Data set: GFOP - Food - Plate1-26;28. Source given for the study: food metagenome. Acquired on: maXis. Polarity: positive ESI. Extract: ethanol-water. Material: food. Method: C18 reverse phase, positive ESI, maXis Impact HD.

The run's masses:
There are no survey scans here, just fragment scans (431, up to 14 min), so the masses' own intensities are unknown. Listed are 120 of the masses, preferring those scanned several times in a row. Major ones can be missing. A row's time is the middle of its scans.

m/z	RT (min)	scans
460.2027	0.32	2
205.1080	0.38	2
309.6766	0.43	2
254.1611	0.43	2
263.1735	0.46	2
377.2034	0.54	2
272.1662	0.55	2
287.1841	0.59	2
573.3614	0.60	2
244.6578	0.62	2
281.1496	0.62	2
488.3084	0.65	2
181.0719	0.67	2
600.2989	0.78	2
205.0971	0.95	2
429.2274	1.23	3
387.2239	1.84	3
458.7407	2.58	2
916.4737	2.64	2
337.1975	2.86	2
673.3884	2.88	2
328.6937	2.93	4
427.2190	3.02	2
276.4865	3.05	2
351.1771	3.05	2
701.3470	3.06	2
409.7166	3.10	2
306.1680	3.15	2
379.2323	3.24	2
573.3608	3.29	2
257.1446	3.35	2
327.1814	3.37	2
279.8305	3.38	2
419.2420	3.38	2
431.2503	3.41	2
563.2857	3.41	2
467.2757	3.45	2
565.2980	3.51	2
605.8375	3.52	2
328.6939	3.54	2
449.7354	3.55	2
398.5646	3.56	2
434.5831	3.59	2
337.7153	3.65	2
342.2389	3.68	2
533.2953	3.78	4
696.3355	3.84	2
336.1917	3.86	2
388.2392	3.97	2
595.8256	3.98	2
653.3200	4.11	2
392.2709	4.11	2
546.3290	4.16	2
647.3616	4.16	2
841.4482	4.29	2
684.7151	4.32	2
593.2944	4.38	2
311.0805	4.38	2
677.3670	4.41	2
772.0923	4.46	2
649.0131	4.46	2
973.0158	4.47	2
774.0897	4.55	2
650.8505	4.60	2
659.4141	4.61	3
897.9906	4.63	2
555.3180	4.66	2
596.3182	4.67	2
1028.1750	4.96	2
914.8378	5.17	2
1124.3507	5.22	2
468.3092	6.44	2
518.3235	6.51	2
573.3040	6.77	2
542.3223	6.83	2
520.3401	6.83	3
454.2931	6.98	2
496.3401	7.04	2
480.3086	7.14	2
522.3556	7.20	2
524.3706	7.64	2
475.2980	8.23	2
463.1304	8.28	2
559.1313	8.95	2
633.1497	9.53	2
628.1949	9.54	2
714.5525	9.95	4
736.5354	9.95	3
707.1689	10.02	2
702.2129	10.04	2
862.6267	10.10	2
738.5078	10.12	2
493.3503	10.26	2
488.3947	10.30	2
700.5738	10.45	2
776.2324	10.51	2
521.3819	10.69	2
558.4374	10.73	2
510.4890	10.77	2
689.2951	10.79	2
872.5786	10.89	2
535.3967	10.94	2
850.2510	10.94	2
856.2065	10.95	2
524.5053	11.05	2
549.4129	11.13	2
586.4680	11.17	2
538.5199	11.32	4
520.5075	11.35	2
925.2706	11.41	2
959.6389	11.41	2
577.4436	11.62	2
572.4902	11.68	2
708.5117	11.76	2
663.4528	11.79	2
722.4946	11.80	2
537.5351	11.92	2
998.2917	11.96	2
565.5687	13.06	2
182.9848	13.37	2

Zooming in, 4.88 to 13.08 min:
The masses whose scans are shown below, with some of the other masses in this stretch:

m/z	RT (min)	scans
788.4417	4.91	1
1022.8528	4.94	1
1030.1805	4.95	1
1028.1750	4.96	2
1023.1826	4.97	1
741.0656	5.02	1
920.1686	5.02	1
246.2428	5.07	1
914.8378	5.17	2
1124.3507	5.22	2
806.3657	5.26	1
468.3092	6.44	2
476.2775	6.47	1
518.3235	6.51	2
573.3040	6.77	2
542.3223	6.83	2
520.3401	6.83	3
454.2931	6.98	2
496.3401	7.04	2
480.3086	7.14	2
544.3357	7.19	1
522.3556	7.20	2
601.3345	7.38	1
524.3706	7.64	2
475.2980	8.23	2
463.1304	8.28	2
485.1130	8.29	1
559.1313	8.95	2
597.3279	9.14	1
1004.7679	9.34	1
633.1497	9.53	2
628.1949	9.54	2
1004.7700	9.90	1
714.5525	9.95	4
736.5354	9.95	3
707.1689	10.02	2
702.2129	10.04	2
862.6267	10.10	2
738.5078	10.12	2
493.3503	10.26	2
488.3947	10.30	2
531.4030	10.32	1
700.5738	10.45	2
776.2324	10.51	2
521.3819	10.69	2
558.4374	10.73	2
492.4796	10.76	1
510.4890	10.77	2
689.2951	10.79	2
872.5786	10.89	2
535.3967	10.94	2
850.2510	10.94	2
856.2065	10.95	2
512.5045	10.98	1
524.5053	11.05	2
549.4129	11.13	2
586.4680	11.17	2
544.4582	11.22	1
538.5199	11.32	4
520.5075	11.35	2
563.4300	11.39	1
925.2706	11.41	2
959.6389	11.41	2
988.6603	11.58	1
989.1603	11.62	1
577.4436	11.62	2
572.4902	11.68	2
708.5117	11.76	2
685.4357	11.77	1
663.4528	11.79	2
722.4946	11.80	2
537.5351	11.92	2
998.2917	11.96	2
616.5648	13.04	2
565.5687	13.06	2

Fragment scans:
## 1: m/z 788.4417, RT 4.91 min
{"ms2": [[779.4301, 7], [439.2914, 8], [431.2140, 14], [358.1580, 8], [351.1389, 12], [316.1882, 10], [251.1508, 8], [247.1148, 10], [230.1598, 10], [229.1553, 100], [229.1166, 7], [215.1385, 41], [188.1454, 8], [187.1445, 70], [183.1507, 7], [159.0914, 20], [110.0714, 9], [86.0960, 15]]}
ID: Small ions: 159.0914 C10H11N2+, 110.0714 C5H8N3+, 86.0960 C5H12N+. Commonly read as 159.0914 (tryptophan immonium), though other structures fit. No confident formula. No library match.

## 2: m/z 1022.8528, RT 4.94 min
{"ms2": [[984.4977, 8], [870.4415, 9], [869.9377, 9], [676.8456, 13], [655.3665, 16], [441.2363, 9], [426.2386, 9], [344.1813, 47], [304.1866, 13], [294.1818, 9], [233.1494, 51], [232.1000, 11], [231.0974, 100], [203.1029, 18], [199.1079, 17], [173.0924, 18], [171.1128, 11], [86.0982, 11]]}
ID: Small ions: 171.1128 C8H15N2O2+. No confident formula. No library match.

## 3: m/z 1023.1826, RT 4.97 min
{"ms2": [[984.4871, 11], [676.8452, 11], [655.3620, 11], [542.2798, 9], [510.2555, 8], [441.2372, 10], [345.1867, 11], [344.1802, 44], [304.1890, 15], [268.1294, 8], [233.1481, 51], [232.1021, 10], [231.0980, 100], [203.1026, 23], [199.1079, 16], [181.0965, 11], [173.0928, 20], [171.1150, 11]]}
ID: No confident formula. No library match.

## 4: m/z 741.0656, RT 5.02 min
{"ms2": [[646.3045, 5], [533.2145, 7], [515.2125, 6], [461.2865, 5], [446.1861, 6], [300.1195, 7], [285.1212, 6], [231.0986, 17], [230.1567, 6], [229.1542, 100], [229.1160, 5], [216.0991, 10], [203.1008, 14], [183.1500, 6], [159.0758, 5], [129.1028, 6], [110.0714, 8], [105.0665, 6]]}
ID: Small ions: 159.0758 C6H11N2O3+, 129.1028 C6H13N2O+, 110.0714 C5H8N3+. No confident formula. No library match.

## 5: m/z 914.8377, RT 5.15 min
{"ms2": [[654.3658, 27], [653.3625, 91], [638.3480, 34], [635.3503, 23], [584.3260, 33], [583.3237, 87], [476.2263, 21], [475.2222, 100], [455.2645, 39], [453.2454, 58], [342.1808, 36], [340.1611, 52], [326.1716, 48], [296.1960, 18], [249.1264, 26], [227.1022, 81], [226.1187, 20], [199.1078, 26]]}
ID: No confident formula. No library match.

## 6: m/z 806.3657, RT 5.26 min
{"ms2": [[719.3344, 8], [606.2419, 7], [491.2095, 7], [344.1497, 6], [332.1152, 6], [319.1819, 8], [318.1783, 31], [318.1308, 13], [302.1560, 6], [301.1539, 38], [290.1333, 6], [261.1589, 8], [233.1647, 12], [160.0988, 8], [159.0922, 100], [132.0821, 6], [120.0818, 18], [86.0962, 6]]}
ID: Small ions: 159.0922 C10H11N2+, 86.0962 C5H12N+. Commonly read as 159.0922 (tryptophan immonium), though other structures fit. No confident formula. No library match.

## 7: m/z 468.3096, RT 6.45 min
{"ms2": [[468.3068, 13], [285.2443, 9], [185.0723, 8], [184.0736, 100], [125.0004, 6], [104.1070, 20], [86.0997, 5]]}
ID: Lipid: LPC 14:0 (C22H46NO7P, [M+H]+).
Peaks: 104.1070: C5H14NO+ | 125.0004: C2H6O4P+ | 184.0736: C5H15NO4P+ | 468.3068: C22H47NO7P+ precursor

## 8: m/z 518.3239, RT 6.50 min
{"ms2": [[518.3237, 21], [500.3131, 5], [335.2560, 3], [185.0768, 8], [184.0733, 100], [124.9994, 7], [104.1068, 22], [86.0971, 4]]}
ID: Lipid: LPC 18:3 (C26H48NO7P, [M+H]+).
Peaks: 86.0971: C5H12N+ | 104.1068: C5H14NO+ | 124.9994: C2H6O4P+ | 184.0733: C5H15NO4P+ | 500.3131: C26H47NO6P+ | 518.3237: C26H49NO7P+ precursor

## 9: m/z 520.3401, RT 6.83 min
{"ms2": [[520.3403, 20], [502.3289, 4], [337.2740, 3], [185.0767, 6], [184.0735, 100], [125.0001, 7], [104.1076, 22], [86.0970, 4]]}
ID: [M+H]+ of LPC 18:2, C26H50NO7P (rule-based lipid annotation).
Peaks: 86.0970: C5H12N+ | 104.1076: C5H14NO+ | 125.0001: C2H6O4P+ | 184.0735: C5H15NO4P+ | 502.3289: C26H49NO6P+ | 520.3403: C26H51NO7P+ precursor

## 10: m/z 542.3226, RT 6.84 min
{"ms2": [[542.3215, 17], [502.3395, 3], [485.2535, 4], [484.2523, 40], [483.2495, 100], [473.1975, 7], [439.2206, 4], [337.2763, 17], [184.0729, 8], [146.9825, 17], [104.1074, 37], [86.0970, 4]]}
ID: Comes out with scan 9, and together they fit one molecule, C26H50NO7P, as [M+H]+ there and [M+Na]+ here. That would make the ion C26H50NNaO7P+.
Peaks: 86.0970: C5H12N+ | 104.1074: C5H14NO+ | 146.9825: C2H5NaO4P+ | 337.2763: C24H35N+• | 483.2495: C23H41NaO7P+ | 542.3215: C26H50NNaO7P+ precursor

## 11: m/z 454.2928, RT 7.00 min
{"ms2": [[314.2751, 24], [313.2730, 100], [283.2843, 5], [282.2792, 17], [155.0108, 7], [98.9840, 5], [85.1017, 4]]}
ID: lysophosphatidylethanolamine; LPE 16:0; C21H44NO7P; [M+H]+.
Peaks: 98.9840: H4O4P+ | 155.0108: C3H8O5P+ | 282.2792: C18H36NO+ | 313.2730: C19H37O3+

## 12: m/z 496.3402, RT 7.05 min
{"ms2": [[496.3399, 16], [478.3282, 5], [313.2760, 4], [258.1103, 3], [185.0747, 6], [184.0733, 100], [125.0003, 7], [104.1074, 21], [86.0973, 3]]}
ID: Lipid: LPC 16:0 (C24H50NO7P, [M+H]+). Branching and the place of the chain on the backbone are not determined.
Peaks: 104.1074: C5H14NO+ | 125.0003: C2H6O4P+ | 184.0733: C5H15NO4P+ | 478.3282: C24H49NO6P+ | 496.3399: C24H51NO7P+ precursor

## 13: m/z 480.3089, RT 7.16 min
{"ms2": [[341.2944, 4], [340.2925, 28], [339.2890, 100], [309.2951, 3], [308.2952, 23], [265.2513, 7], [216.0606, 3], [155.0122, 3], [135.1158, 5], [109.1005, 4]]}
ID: Level 3: LPE 18:1 | C23H46NO7P | [M+H]+.
Peaks: 135.1158: C10H15+ | 308.2952: C20H38NO+ | 339.2890: C21H39O3+

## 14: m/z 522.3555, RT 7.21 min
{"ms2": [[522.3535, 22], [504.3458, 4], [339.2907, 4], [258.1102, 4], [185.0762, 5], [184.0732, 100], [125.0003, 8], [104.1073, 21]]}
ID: [M+H]+ of LPC 18:1, C26H52NO7P (rule-based lipid annotation).
Peaks: 104.1073: C5H14NO+ | 125.0003: C2H6O4P+ | 184.0732: C5H15NO4P+ | 258.1102: C8H21NO6P+ | 339.2907: C21H39O3+ | 504.3458: C26H51NO6P+ | 522.3535: C26H53NO7P+ precursor

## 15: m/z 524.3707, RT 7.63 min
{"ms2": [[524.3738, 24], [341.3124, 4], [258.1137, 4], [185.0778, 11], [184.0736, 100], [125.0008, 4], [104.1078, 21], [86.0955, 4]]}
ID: [M+H]+ of LPC 18:0, C26H54NO7P (rule-based lipid annotation). Branching and the place of the chain on the backbone are not determined.
Peaks: 104.1078: C5H14NO+ | 125.0008: C2H6O4P+ | 184.0736: C5H15NO4P+ | 524.3738: C26H55NO7P+ precursor

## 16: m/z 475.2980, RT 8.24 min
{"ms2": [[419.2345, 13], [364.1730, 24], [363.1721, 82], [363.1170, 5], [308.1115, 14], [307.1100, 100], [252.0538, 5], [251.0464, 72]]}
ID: Likely formula C28H43O4P ([M+H]+, ion C28H44O4P+). (p = 0.90). Likely class: Organic phosphoric acids and derivatives.
Peaks: 251.0464: C12H12O4P+ | 307.1100: C16H20O4P+ | 363.1721: C20H28O4P+ | 419.2345: C24H36O4P+

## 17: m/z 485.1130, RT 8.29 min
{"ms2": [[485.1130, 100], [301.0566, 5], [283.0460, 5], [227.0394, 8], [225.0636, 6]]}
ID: Ion formula C23H21F3N2NaO3S+; adduct and structure open. This ion alone may not settle the call. (p = 0.90).
Peaks: 283.0460: C14H7F3N2Na+ | 301.0566: C14H9F3N2NaO+ | 485.1130: C23H21F3N2NaO3S+ precursor

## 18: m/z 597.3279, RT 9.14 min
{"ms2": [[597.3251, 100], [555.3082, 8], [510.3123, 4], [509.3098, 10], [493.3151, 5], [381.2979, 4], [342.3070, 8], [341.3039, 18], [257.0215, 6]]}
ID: Likely formula C29H50O11 ([M+Na]+, ion C29H50NaO11+). (p = 0.97). Likely class: Carboxylic acids and derivatives.
Peaks: 341.3039: C21H41O3+ | 381.2979: C21H42NaO4+ | 597.3251: C29H50NaO11+ precursor
Chance of each structure for C29H50O11 [M+Na]+: CCCCCCCCCCCCCCCCCC(=O)OCC(O)COC(=O)C(OC(C)=O)C(OC(C)=O)C(=O)O: 27% | CCCCCCCCCCCCCCCCCC(=O)OCC(O)COC(=O)C(OC(C)=O)C(OCC=O)C(=O)O: 10% | CCCCCCCCCCCCCCCCCC(=O)OCC(CO)OC(=O)C(OC(C)=O)C(OC(C)=O)C(=O)O: 6% | something else: 57%

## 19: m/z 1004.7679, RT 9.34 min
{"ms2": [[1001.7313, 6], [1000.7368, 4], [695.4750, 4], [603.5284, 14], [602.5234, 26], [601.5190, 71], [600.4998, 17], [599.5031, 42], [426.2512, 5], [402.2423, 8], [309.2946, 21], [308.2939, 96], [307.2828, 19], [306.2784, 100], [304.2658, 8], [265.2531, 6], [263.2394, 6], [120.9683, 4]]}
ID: Likely formula C59H106NO9P ([M+H]+, ion C59H107NO9P+). (p = 0.93). Likely class: Glycerophospholipids.
Peaks: 265.2531: C18H33O+ | 306.2784: C20H36NO+ | 308.2939: C20H38NO+ | 599.5031: C39H67O4+ | 600.4998: C38H66NO4+ | 601.5190: C39H69O4+

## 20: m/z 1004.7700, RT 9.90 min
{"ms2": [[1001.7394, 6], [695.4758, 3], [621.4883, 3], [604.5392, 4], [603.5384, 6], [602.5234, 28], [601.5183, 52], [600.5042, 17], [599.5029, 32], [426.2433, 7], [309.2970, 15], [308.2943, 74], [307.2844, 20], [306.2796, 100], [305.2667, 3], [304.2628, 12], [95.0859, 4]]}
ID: Likely formula C59H106NO9P ([M+H]+, ion C59H107NO9P+). (p = 0.93). Likely class: Glycerophospholipids.
Peaks: 95.0859: C7H11+ | 304.2628: C20H34NO+ | 306.2796: C20H36NO+ | 308.2943: C20H38NO+ | 426.2433: C29H32NO2+ | 599.5029: C39H67O4+ | 601.5183: C39H69O4+

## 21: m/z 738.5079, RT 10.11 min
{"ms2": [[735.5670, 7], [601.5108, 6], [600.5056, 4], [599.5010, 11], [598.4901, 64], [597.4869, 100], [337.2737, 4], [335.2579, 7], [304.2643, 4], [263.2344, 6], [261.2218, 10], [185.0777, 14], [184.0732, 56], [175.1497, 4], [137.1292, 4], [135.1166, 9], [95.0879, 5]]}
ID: Ion formula C41H73NO8P+; adduct and structure open. (p = 1.00). Likely class: Glycerophospholipids.
Peaks: 135.1166: C10H15+ | 184.0732: C5H15NO4P+ | 261.2218: C18H29O+ | 304.2643: C20H34NO+ | 335.2579: C21H35O3+ | 597.4869: C39H65O4+ | 599.5010: C39H67O4+

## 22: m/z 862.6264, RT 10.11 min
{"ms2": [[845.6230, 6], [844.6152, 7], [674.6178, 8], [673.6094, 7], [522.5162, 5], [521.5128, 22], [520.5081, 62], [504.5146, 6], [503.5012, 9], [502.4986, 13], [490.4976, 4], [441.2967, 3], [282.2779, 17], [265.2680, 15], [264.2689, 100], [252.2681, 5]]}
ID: Hex2Cer 18:1;O2/16:0, C46H87NO13, [M+H]+ (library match). Class: dihexosylceramide.
Peaks: 252.2681: C17H34N+ | 264.2689: C18H34N+ | 282.2779: C18H36NO+ | 490.4976: C33H64NO+ | 502.4986: C34H64NO+ | 504.5146: C34H66NO+ | 520.5081: C34H66NO2+ | 844.6152: C46H86NO12+

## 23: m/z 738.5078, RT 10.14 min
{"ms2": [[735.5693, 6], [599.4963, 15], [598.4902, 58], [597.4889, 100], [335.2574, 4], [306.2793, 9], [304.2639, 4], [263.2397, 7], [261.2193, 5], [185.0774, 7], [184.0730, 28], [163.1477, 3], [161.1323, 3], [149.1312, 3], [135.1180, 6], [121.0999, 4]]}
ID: Ion formula C41H73NO8P+; adduct and structure open. (p = 1.00). Likely class: Glycerophospholipids.
Peaks: 184.0730: C5H15NO4P+ | 306.2793: C20H36NO+ | 597.4889: C39H65O4+

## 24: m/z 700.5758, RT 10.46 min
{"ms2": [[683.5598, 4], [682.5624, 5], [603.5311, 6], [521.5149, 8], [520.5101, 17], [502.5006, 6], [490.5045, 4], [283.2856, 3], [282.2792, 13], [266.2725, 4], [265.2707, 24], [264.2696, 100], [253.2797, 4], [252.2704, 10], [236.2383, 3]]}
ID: Level 3: HexCer 18:1;O2/16:0 | C40H77NO8 | [M+H]+.
Peaks: 264.2696: C18H34N+ | 282.2792: C18H36NO+ | 502.5006: C34H64NO+ | 520.5101: C34H66NO2+ | 682.5624: C40H76NO7+

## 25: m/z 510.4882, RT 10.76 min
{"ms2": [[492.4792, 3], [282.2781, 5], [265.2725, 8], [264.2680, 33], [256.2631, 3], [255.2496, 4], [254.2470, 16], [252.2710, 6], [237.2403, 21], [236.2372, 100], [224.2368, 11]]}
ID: Fragments are those of a ceramide. Mass fits Cer 32:1;O2, C32H63NO3, as [M+H]+.
Peaks: 224.2368: C15H30N+ | 236.2372: C16H30N+ | 254.2470: C16H32NO+ | 264.2680: C18H34N+ | 282.2781: C18H36NO+

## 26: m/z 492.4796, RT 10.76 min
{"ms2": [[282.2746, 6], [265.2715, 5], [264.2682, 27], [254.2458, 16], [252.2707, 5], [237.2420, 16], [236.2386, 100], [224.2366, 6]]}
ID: Comes out with scan 25, and together they fit one molecule, C32H63NO3, as [M+H]+ there and [M+H-H2O]+ here. The ion is then C32H62NO2+.

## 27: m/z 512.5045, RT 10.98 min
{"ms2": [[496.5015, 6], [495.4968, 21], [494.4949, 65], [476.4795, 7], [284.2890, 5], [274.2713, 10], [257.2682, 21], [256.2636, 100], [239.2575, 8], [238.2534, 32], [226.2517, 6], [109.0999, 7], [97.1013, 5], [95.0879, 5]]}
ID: A weak lead: Cer 32:0;O2, C32H65NO3, [M+H]+. A better scan would help confirm this. (p = 0.60).
Peaks: 97.1013: C7H13+ | 238.2534: C16H32N+ | 256.2636: C16H34NO+ | 494.4949: C32H64NO2+

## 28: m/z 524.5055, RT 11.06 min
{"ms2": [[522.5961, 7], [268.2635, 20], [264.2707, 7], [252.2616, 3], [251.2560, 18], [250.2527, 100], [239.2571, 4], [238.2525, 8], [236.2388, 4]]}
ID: Likely formula C33H65NO3 ([M+H]+, ion C33H66NO3+). (p = 1.00). Likely class: Sphingolipids.
Peaks: 238.2525: C16H32N+ | 250.2527: C17H32N+ | 268.2635: C17H34NO+

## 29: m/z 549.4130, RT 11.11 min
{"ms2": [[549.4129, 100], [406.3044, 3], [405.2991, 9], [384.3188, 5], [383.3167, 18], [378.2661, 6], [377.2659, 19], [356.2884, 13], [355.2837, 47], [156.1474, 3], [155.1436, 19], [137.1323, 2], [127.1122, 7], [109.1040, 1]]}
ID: Likely formula C31H58O6 ([M+Na]+, ion C31H58NaO6+). (p = 0.99). Likely class: Glycerolipids.
Peaks: 127.1122: C8H15O+ | 137.1323: C10H17+ | 155.1436: C10H19O+ | 355.2837: C21H39O4+ | 377.2659: C21H38NaO4+ | 383.3167: C23H43O4+ | 405.2991: C23H42NaO4+ | 549.4129: C31H58NaO6+ precursor

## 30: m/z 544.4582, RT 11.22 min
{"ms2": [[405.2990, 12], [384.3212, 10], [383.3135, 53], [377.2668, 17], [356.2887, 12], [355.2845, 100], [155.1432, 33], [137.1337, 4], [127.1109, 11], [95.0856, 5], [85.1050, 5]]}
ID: Likely formula C31H58O6 ([M+NH4]+, ion C31H62NO6+). (p = 0.93). Likely class: Glycerolipids. A better scan would help confirm this.
Peaks: 95.0856: C7H11+ | 127.1109: C8H15O+ | 155.1432: C10H19O+ | 355.2845: C21H39O4+

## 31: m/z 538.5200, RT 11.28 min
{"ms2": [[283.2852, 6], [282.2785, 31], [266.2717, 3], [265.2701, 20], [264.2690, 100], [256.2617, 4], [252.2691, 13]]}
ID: ceramide; Cer 18:1;O2/16:0; C34H67NO3; [M+H]+.
Peaks: 252.2691: C17H34N+ | 264.2690: C18H34N+ | 282.2785: C18H36NO+

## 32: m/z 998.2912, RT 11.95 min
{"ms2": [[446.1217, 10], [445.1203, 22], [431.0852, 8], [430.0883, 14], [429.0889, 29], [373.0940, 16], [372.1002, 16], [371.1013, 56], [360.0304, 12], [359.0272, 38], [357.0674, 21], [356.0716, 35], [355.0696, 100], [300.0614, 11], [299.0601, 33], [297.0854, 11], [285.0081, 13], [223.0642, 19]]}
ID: Likely siloxane background ion. (p = 0.95)

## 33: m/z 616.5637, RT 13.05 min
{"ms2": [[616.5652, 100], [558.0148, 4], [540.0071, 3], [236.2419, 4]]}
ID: Best ion formula, uncertain: C40H74NO3+. A better scan would help confirm this.

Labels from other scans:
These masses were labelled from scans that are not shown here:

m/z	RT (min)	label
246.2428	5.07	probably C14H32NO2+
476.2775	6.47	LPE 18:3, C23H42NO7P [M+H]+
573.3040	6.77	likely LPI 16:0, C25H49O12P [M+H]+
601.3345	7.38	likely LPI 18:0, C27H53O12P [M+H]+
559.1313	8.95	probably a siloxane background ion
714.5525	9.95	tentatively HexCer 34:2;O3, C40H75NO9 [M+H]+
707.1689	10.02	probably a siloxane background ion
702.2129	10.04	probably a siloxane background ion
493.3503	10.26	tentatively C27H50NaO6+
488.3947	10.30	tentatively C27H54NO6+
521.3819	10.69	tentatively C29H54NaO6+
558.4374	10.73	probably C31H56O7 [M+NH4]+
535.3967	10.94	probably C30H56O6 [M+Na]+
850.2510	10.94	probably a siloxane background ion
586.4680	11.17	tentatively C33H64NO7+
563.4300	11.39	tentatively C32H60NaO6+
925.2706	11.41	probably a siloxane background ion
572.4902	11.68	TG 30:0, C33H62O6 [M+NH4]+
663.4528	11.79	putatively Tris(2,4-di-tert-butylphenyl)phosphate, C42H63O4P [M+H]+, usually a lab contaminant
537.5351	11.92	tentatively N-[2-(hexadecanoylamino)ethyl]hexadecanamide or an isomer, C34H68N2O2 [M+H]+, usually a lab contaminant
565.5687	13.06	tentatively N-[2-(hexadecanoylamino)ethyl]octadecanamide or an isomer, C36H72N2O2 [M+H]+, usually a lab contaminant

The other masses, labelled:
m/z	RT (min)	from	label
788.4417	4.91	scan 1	unknown
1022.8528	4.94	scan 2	unknown
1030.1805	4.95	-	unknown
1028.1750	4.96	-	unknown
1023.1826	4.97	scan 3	unknown
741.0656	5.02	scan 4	unknown
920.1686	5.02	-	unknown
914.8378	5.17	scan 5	unknown
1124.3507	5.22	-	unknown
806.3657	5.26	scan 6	unknown
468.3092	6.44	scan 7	LPC 14:0, C22H46NO7P [M+H]+
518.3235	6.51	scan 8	LPC 18:3, C26H48NO7P [M+H]+
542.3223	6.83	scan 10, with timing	probably [M+Na]+ of the molecule that gives 520.3401 (LPC 18:2)
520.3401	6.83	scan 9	LPC 18:2, C26H50NO7P [M+H]+
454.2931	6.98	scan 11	LPE 16:0, C21H44NO7P [M+H]+
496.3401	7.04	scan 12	LPC 16:0, C24H50NO7P [M+H]+
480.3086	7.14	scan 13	LPE 18:1, C23H46NO7P [M+H]+
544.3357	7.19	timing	probably [M+Na]+ of the molecule that gives 522.3556 (LPC 18:1)
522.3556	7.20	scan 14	LPC 18:1, C26H52NO7P [M+H]+
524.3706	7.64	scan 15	LPC 18:0, C26H54NO7P [M+H]+
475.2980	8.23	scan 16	probably C28H43O4P [M+H]+
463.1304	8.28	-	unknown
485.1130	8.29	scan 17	probably C23H21F3N2NaO3S+
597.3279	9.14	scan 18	probably C29H50O11 [M+Na]+
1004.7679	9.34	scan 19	probably C59H106NO9P [M+H]+
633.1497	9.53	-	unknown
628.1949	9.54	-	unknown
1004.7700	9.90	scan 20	probably C59H106NO9P [M+H]+
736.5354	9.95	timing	probably [M+Na]+ of the molecule that gives 714.5525 (tentatively HexCer 34:2;O3)
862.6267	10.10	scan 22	putatively Hex2Cer 18:1;O2/16:0, C46H87NO13 [M+H]+
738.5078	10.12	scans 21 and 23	C41H73NO8P+
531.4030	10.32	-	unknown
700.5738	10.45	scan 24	HexCer 18:1;O2/16:0, C40H77NO8 [M+H]+
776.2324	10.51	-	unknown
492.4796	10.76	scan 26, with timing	probably [M+H-H2O]+ of the molecule that gives 510.4890 (Cer 32:1;O2)
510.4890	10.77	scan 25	Cer 32:1;O2, C32H63NO3 [M+H]+
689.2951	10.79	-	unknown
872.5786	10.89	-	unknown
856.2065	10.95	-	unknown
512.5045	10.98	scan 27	tentatively Cer 32:0;O2, C32H65NO3 [M+H]+
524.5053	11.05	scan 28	probably C33H65NO3 [M+H]+
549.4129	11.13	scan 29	probably C31H58O6 [M+Na]+
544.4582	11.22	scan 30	probably C31H58O6 [M+NH4]+
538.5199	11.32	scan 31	Cer 18:1;O2/16:0, C34H67NO3 [M+H]+
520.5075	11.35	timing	probably [M+H-H2O]+ of the molecule that gives 538.5199 (Cer 18:1;O2/16:0)
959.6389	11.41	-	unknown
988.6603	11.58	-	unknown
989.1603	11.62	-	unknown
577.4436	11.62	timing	probably [M+Na]+ of the molecule that gives 572.4902 (TG 30:0)
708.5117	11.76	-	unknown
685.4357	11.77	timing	probably [M+Na]+ of the molecule that gives 663.4528 (putatively Tris(2,4-di-tert-butylphenyl)phosphate), usually a lab contaminant
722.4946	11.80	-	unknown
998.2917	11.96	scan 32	probably a siloxane background ion
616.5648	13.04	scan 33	tentatively C40H74NO3+

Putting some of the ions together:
- At 6.83 min, 2 masses probably come from one molecule, LPC 18:2 (C26H50NO7P): 520.3401 [M+H]+ and 542.3223 [M+Na]+.
- At 7.20 min, 2 masses probably come from one molecule, LPC 18:1 (C26H52NO7P): 522.3556 [M+H]+ and 544.3357 [M+Na]+.
- At 9.95 min, 2 masses probably come from one molecule, tentatively HexCer 34:2;O3 (C40H75NO9): 714.5525 [M+H]+ and 736.5354 [M+Na]+.
- At 10.77 min, 2 masses probably come from one molecule, Cer 32:1;O2 (C32H63NO3): 510.4890 [M+H]+ and 492.4796 [M+H-H2O]+.
- At 11.32 min, 2 masses probably come from one molecule, Cer 18:1;O2/16:0 (C34H67NO3): 538.5199 [M+H]+ and 520.5075 [M+H-H2O]+.
- At 11.68 min, 2 masses probably come from one molecule, TG 30:0 (C33H62O6): 572.4902 [M+NH4]+ and 577.4436 [M+Na]+.
- At 11.79 min, 2 masses probably come from one molecule, putatively Tris(2,4-di-tert-butylphenyl)phosphate (C42H63O4P), usually a lab contaminant: 663.4528 [M+H]+ and 685.4357 [M+Na]+.